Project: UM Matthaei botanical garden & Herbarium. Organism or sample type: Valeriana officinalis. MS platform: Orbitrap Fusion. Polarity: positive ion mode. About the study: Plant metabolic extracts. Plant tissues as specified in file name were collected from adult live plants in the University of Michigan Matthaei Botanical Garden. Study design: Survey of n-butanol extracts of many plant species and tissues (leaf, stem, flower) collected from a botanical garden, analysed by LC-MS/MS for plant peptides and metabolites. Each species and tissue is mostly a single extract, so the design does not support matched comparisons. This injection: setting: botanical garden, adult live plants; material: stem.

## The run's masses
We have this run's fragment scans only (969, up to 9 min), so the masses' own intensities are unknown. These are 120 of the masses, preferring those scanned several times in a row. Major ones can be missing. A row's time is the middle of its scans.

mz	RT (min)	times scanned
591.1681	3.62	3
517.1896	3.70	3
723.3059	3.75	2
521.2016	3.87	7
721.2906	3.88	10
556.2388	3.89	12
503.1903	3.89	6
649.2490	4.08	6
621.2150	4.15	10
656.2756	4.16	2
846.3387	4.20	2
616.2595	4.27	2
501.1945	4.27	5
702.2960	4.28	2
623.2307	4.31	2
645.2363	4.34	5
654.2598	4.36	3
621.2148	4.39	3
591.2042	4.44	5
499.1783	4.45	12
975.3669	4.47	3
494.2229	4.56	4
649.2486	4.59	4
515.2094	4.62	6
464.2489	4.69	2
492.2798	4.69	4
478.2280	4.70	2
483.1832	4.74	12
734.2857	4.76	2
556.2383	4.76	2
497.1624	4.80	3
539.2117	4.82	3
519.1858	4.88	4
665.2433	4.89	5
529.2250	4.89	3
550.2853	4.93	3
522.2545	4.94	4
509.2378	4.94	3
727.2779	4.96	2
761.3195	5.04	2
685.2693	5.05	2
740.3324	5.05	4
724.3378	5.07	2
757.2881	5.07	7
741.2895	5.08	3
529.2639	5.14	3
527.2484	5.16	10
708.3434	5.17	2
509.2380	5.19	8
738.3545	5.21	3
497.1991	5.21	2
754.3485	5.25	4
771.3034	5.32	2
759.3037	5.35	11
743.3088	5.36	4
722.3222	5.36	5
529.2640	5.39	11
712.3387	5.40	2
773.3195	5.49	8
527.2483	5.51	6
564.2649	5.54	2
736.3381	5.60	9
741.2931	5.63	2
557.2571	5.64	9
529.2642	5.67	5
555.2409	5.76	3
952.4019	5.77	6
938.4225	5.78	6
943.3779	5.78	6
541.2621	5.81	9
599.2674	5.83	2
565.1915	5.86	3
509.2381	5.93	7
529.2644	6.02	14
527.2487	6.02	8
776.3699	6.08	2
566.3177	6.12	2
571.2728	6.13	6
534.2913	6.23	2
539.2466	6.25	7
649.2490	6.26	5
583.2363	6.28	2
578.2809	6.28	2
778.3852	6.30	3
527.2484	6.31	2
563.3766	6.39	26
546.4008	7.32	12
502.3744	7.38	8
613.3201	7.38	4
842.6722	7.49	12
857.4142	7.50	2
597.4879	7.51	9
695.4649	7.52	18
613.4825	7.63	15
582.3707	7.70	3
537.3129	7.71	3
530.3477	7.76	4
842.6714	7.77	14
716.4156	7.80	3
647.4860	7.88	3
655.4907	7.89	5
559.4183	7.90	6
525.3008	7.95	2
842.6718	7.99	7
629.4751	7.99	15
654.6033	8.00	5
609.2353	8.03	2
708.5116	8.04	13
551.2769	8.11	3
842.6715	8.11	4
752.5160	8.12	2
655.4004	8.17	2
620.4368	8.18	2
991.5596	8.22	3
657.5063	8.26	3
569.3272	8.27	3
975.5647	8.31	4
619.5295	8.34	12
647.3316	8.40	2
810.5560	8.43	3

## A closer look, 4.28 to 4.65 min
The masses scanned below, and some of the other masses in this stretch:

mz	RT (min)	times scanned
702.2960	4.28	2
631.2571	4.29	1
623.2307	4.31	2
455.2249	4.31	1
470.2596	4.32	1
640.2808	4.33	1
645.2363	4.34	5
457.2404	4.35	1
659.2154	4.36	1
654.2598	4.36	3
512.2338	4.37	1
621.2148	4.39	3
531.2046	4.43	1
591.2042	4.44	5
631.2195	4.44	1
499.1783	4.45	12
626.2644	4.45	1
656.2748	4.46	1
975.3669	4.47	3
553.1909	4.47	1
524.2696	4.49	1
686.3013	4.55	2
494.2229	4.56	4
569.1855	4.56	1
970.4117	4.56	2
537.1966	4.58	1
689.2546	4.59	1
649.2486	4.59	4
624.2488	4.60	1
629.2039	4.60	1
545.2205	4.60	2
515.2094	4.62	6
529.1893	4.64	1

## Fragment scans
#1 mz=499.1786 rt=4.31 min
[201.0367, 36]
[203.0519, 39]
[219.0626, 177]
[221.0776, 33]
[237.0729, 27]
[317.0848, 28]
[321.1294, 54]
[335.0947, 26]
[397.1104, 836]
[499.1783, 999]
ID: Likely formula C21H32O12 ([M+Na]+, ion C21H32NaO12+). Class: Prenol lipids.
Fragment ions: 201.0367: C6H10NaO6+; 203.0519: C6H12NaO6+; 219.0626: C10H12NaO4+; 397.1104: C16H22NaO10+; 499.1783: C21H32NaO12+ (precursor)
Possible structures for C21H32O12 [M+Na]+ (probability): CC(C)CC(=O)OC1OC=C(COC2OC(CO)C(O)C(=O)C2O)C2CC(O)C(O)(CO)C12 (in silico), p=0.08; Kanokoside A, CC(C)CC(=O)OC1OC=C(COC2OC(CO)C(O)C(O)C2O)C2C3OC3C(O)(CO)C12, p=0.03; something else, p=0.89

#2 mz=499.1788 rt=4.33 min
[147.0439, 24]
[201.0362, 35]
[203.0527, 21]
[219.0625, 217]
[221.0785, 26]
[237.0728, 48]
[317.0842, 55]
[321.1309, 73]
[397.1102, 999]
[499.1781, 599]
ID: Likely formula C21H32O12 ([M+Na]+, ion C21H32NaO12+). Class: Prenol lipids.
Fragment ions: 219.0625: C10H12NaO4+; 237.0728: C10H14NaO5+; 317.0842: C11H18NaO9+; 321.1309: C15H22NaO6+; 397.1102: C16H22NaO10+; 499.1781: C21H32NaO12+ (precursor)
Possible structures for C21H32O12 [M+Na]+ (probability): CC(C)CC(=O)OC1OC=C(COC2OC(CO)C(O)C(=O)C2O)C2CC(O)C(O)(CO)C12 (in silico), p=0.08; Kanokoside A, CC(C)CC(=O)OC1OC=C(COC2OC(CO)C(O)C(O)C2O)C2C3OC3C(O)(CO)C12, p=0.03; something else, p=0.89

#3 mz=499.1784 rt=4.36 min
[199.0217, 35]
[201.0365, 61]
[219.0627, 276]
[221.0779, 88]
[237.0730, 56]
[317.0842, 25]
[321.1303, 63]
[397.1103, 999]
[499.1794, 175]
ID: Likely formula C21H32O12 ([M+Na]+, ion C21H32NaO12+). Class: Prenol lipids.
Fragment ions: 201.0365: C6H10NaO6+; 219.0627: C10H12NaO4+; 221.0779: C10H14NaO4+; 237.0730: C10H14NaO5+; 321.1303: C15H22NaO6+; 397.1103: C16H22NaO10+; 499.1794: C21H32NaO12+ (precursor)
Possible structures for C21H32O12 [M+Na]+ (probability): CC(C)CC(=O)OC1OC=C(COC2OC(CO)C(O)C(=O)C2O)C2CC(O)C(O)(CO)C12 (in silico), p=0.08; Kanokoside A, CC(C)CC(=O)OC1OC=C(COC2OC(CO)C(O)C(O)C2O)C2C3OC3C(O)(CO)C12, p=0.03; something else, p=0.89

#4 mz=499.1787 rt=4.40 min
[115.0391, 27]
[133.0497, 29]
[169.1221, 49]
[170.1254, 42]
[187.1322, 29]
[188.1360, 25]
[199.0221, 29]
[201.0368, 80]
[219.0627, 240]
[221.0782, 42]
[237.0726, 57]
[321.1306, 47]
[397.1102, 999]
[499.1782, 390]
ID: Likely formula C21H32O12 ([M+Na]+, ion C21H32NaO12+). Class: Prenol lipids.
Fragment ions: 169.1221: C10H17O2+; 201.0368: C6H10NaO6+; 219.0627: C10H12NaO4+; 221.0782: C10H14NaO4+; 237.0726: C10H14NaO5+; 321.1306: C15H22NaO6+; 397.1102: C16H22NaO10+; 499.1782: C21H32NaO12+ (precursor)
Possible structures for C21H32O12 [M+Na]+ (probability): CC(C)CC(=O)OC1OC=C(COC2OC(CO)C(O)C(=O)C2O)C2CC(O)C(O)(CO)C12 (in silico), p=0.08; Kanokoside A, CC(C)CC(=O)OC1OC=C(COC2OC(CO)C(O)C(O)C2O)C2C3OC3C(O)(CO)C12, p=0.03; something else, p=0.89

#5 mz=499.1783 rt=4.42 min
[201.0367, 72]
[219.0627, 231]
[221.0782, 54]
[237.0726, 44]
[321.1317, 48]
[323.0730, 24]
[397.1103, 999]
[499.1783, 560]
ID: Likely formula C21H32O12 ([M+Na]+, ion C21H32NaO12+). Class: Prenol lipids.
Fragment ions: 201.0367: C6H10NaO6+; 219.0627: C10H12NaO4+; 221.0782: C10H14NaO4+; 237.0726: C10H14NaO5+; 321.1317: C15H22NaO6+; 397.1103: C16H22NaO10+; 499.1783: C21H32NaO12+ (precursor)
Possible structures for C21H32O12 [M+Na]+ (probability): CC(C)CC(=O)OC1OC=C(COC2OC(CO)C(O)C(=O)C2O)C2CC(O)C(O)(CO)C12 (in silico), p=0.08; Kanokoside A, CC(C)CC(=O)OC1OC=C(COC2OC(CO)C(O)C(O)C2O)C2C3OC3C(O)(CO)C12, p=0.03; something else, p=0.89

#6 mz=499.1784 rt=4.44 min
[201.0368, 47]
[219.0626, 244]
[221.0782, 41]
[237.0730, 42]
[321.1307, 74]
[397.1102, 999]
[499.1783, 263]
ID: Likely formula C21H32O12 ([M+Na]+, ion C21H32NaO12+). Class: Prenol lipids.
Fragment ions: 201.0368: C6H10NaO6+; 219.0626: C10H12NaO4+; 221.0782: C10H14NaO4+; 237.0730: C10H14NaO5+; 321.1307: C15H22NaO6+; 397.1102: C16H22NaO10+; 499.1783: C21H32NaO12+ (precursor)
Possible structures for C21H32O12 [M+Na]+ (probability): CC(C)CC(=O)OC1OC=C(COC2OC(CO)C(O)C(=O)C2O)C2CC(O)C(O)(CO)C12 (in silico), p=0.08; Kanokoside A, CC(C)CC(=O)OC1OC=C(COC2OC(CO)C(O)C(O)C2O)C2C3OC3C(O)(CO)C12, p=0.03; something else, p=0.89

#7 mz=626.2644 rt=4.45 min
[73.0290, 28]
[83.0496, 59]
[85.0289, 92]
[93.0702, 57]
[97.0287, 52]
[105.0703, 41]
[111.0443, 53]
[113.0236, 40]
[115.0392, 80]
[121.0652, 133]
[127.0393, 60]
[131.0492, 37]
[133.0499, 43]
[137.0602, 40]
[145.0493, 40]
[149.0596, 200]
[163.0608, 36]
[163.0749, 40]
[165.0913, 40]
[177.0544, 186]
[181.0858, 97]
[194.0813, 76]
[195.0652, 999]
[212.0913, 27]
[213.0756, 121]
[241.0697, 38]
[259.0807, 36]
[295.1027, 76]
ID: Likely formula C26H40O16 ([M+NH4]+, ion C26H44NO16+).
Fragment ions: 83.0496: C5H7O+; 85.0289: C4H5O2+; 93.0702: C7H9+; 97.0287: C5H5O2+; 105.0703: C8H9+; 111.0443: C6H7O2+; 115.0392: C5H7O3+; 121.0652: C8H9O+; 127.0393: C6H7O3+; 133.0499: C5H9O4+; 145.0493: C6H9O4+; 149.0596: C9H9O2+; 163.0749: C10H11O2+; 165.0913: C10H13O2+; 177.0544: C10H9O3+; 181.0858: C10H13O3+; 194.0813: C10H12NO3+; 195.0652: C10H11O4+; 213.0756: C10H13O5+; 295.1027: C11H19O9+
Possible structures for C26H40O16 [M+NH4]+ (probability): CC(C)CC(=O)OC1OC=C(COC2OC(COC3OCC(O)(CO)C3O)C(O)C(O)C2O)C2C3OC3C(O)(CO)C12 (in silico), p=0.13; CC(C)CC(=O)OC1OC=C(COC2OC(CO)C(OC3OCC(O)(CO)C3O)C(O)C2O)C2C3OC3C(O)(CO)C12 (in silico), p=0.04; CC(C)CC(=O)OC1OC=C(COC2OC(COC3OCC(O)C(O)C3O)C(O)C(O)C2O)C2C3OC3C(O)(CO)C12 (in silico), p=0.03; something else, p=0.80

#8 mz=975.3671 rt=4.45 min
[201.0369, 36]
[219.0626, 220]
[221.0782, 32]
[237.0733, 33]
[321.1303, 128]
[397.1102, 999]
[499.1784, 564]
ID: Appears at about the same time as scan 1, and the two masses fit one molecule, C21H32O12, as [M+Na]+ there and [2M+Na]+ here. That would make the ion C42H64NaO24+.
Fragment ions: 219.0626: C10H12NaO4+; 321.1303: C15H22NaO6+; 397.1102: C16H22NaO10+; 499.1784: C21H32NaO12+

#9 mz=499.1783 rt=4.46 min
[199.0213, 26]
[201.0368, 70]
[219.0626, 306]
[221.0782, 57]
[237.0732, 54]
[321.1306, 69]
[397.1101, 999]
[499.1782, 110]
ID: Likely formula C21H32O12 ([M+Na]+, ion C21H32NaO12+). Class: Prenol lipids.
Fragment ions: 201.0368: C6H10NaO6+; 219.0626: C10H12NaO4+; 221.0782: C10H14NaO4+; 237.0732: C10H14NaO5+; 321.1306: C15H22NaO6+; 397.1101: C16H22NaO10+; 499.1782: C21H32NaO12+ (precursor)
Possible structures for C21H32O12 [M+Na]+ (probability): CC(C)CC(=O)OC1OC=C(COC2OC(CO)C(O)C(=O)C2O)C2CC(O)C(O)(CO)C12 (in silico), p=0.08; Kanokoside A, CC(C)CC(=O)OC1OC=C(COC2OC(CO)C(O)C(O)C2O)C2C3OC3C(O)(CO)C12, p=0.03; something else, p=0.89

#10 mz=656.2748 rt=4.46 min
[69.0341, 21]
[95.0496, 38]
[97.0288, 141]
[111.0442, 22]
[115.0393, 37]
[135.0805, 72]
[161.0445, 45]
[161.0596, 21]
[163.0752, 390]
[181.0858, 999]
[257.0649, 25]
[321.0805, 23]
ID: Likely formula C27H42O17 ([M+NH4]+, ion C27H46NO17+). Class: Prenol lipids.
Fragment ions: 97.0288: C5H5O2+; 135.0805: C9H11O+; 161.0445: C6H9O5+; 163.0752: C10H11O2+; 181.0858: C10H13O3+

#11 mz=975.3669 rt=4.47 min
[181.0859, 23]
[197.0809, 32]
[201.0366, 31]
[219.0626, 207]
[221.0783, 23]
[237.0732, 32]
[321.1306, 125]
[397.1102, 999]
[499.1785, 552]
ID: Appears at about the same time as scan 1, and the two masses fit one molecule, C21H32O12, as [M+Na]+ there and [2M+Na]+ here. The ion is then C42H64NaO24+.
Fragment ions: 219.0626: C10H12NaO4+; 321.1306: C15H22NaO6+; 397.1102: C16H22NaO10+; 499.1785: C21H32NaO12+

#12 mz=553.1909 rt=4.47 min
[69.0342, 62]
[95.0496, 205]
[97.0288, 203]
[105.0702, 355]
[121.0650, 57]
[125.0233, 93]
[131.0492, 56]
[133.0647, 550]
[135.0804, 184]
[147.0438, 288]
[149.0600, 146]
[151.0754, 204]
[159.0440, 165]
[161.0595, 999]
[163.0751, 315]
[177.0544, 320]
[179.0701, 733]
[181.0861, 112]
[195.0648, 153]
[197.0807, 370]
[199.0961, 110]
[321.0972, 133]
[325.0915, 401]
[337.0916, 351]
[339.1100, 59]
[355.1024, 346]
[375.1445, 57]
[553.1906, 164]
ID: Ion formula C26H33O13+; adduct and structure open.
Fragment ions: 69.0342: C4H5O+; 95.0496: C6H7O+; 97.0288: C5H5O2+; 105.0702: C8H9+; 121.0650: C8H9O+; 125.0233: C6H5O3+; 131.0492: C9H7O+; 133.0647: C9H9O+; 135.0804: C9H11O+; 147.0438: C9H7O2+; 149.0600: C9H9O2+; 151.0754: C9H11O2+; 159.0440: C10H7O2+; 161.0595: C10H9O2+; 163.0751: C10H11O2+; 177.0544: C10H9O3+; 179.0701: C10H11O3+; 181.0861: C10H13O3+; 195.0648: C10H11O4+; 197.0807: C10H13O4+; 199.0961: C10H15O4+; 321.0972: C16H17O7+; 325.0915: C15H17O8+; 337.0916: C16H17O8+; 355.1024: C16H19O9+; 375.1445: C20H23O7+; 553.1906: C26H33O13+ (precursor)

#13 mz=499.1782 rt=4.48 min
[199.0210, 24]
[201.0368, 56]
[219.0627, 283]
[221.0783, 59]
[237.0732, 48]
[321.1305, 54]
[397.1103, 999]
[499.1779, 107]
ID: Likely formula C21H32O12 ([M+Na]+, ion C21H32NaO12+). Class: Prenol lipids.
Fragment ions: 201.0368: C6H10NaO6+; 219.0627: C10H12NaO4+; 221.0783: C10H14NaO4+; 237.0732: C10H14NaO5+; 321.1305: C15H22NaO6+; 397.1103: C16H22NaO10+; 499.1779: C21H32NaO12+ (precursor)
Possible structures for C21H32O12 [M+Na]+ (probability): CC(C)CC(=O)OC1OC=C(COC2OC(CO)C(O)C(=O)C2O)C2CC(O)C(O)(CO)C12 (in silico), p=0.08; Kanokoside A, CC(C)CC(=O)OC1OC=C(COC2OC(CO)C(O)C(O)C2O)C2C3OC3C(O)(CO)C12, p=0.03; something else, p=0.89

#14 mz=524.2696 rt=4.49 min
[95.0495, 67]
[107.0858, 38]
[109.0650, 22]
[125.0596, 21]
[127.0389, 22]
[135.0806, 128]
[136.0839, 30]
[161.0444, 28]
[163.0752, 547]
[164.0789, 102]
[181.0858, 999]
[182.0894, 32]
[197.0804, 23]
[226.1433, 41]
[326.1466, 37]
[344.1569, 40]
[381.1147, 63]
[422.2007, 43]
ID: Likely formula C23H38O12 ([M+NH4]+, ion C23H42NO12+). Class: Prenol lipids.
Fragment ions: 95.0495: C6H7O+; 135.0806: C9H11O+; 163.0752: C10H11O2+; 181.0858: C10H13O3+; 226.1433: C12H20NO3+; 422.2007: C18H32NO10+

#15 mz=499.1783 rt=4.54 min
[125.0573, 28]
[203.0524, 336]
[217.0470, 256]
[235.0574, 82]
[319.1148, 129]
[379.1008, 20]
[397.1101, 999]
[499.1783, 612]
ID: Ion formula C21H32NaO12+; adduct and structure open. Class: Prenol lipids.
Fragment ions: 203.0524: C6H12NaO6+; 217.0470: C10H10NaO4+; 235.0574: C10H12NaO5+; 319.1148: C15H20NaO6+; 397.1101: C16H22NaO10+; 499.1783: C21H32NaO12+ (precursor)

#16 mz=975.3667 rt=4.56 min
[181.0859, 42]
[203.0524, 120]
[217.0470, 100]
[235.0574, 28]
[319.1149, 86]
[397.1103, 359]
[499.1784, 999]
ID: This mass peaks at the same time as that of scan 1, and the two masses fit one molecule, C21H32O12, as [M+Na]+ there and [2M+Na]+ here. The ion is then C42H64NaO24+.
Fragment ions: 181.0859: C10H13O3+; 203.0524: C6H12NaO6+; 217.0470: C10H10NaO4+; 319.1149: C15H20NaO6+; 397.1103: C16H22NaO10+; 499.1784: C21H32NaO12+

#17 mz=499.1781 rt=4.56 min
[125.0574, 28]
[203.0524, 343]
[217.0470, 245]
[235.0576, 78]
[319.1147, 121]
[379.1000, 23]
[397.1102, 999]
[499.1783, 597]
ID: Ion formula C21H32NaO12+; adduct and structure open. Class: Prenol lipids.
Fragment ions: 203.0524: C6H12NaO6+; 217.0470: C10H10NaO4+; 235.0576: C10H12NaO5+; 319.1147: C15H20NaO6+; 397.1102: C16H22NaO10+; 499.1783: C21H32NaO12+ (precursor)

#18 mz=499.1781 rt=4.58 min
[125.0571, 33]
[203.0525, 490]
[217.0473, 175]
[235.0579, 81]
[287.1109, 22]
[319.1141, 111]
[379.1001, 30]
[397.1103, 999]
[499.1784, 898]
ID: Ion formula C21H32NaO12+; adduct and structure open. Class: Prenol lipids.
Fragment ions: 203.0525: C6H12NaO6+; 217.0473: C10H10NaO4+; 235.0579: C10H12NaO5+; 319.1141: C15H20NaO6+; 397.1103: C16H22NaO10+; 499.1784: C21H32NaO12+ (precursor)

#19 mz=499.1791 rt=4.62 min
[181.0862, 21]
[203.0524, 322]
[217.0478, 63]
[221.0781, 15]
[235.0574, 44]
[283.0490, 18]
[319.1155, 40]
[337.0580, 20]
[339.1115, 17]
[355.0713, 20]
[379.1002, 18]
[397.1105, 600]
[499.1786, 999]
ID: Ion formula C21H32NaO12+; adduct and structure open. Class: Prenol lipids.
Fragment ions: 203.0524: C6H12NaO6+; 217.0478: C10H10NaO4+; 235.0574: C10H12NaO5+; 319.1155: C15H20NaO6+; 397.1105: C16H22NaO10+; 499.1786: C21H32NaO12+ (precursor)

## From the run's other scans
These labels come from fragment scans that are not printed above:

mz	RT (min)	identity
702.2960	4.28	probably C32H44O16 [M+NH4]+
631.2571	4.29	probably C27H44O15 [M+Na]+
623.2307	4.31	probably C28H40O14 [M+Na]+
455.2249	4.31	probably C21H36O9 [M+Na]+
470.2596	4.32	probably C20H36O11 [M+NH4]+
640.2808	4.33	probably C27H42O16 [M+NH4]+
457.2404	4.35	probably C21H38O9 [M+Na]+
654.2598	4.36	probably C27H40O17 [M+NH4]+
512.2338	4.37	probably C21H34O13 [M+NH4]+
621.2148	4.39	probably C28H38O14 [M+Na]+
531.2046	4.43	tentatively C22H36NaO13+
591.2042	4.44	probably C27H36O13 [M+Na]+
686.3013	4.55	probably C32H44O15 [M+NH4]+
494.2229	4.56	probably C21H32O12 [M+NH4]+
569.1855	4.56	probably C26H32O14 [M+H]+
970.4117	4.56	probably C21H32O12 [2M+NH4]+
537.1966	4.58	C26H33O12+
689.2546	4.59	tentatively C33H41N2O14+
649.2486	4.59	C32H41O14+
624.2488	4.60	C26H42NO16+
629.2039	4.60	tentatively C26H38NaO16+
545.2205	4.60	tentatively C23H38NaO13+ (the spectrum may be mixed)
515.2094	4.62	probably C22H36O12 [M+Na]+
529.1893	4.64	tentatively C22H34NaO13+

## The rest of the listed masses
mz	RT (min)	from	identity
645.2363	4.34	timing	probably [M+Na]+ of the molecule that gives 640.2808 (C27H42O16)
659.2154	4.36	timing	probably [M+Na]+ of the molecule that gives 654.2598 (C27H40O17)
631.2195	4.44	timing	probably [M+Na]+ of the molecule that gives 626.2644 (C26H40O16)
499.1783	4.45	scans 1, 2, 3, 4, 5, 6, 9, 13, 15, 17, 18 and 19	probably C21H32O12 [M+Na]+
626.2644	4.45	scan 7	probably C26H40O16 [M+NH4]+
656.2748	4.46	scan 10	probably C27H42O17 [M+NH4]+
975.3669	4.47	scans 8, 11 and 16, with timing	probably [2M+Na]+ of the molecule that gives 499.1783 (C21H32O12)
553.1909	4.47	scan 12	C26H33O13+
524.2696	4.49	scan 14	probably C23H38O12 [M+NH4]+

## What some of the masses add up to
- At 4.33 min, 2 masses probably come from one molecule, C27H42O16: 640.2808 [M+NH4]+ and 645.2363 [M+Na]+.
- At 4.36 min, 2 masses probably come from one molecule, C27H40O17: 654.2598 [M+NH4]+ and 659.2154 [M+Na]+.
- At 4.45 min, 2 masses probably come from one molecule, C21H32O12: 499.1783 [M+Na]+ and 975.3669 [2M+Na]+.
- At 4.45 min, 2 masses probably come from one molecule, C26H40O16: 626.2644 [M+NH4]+ and 631.2195 [M+Na]+.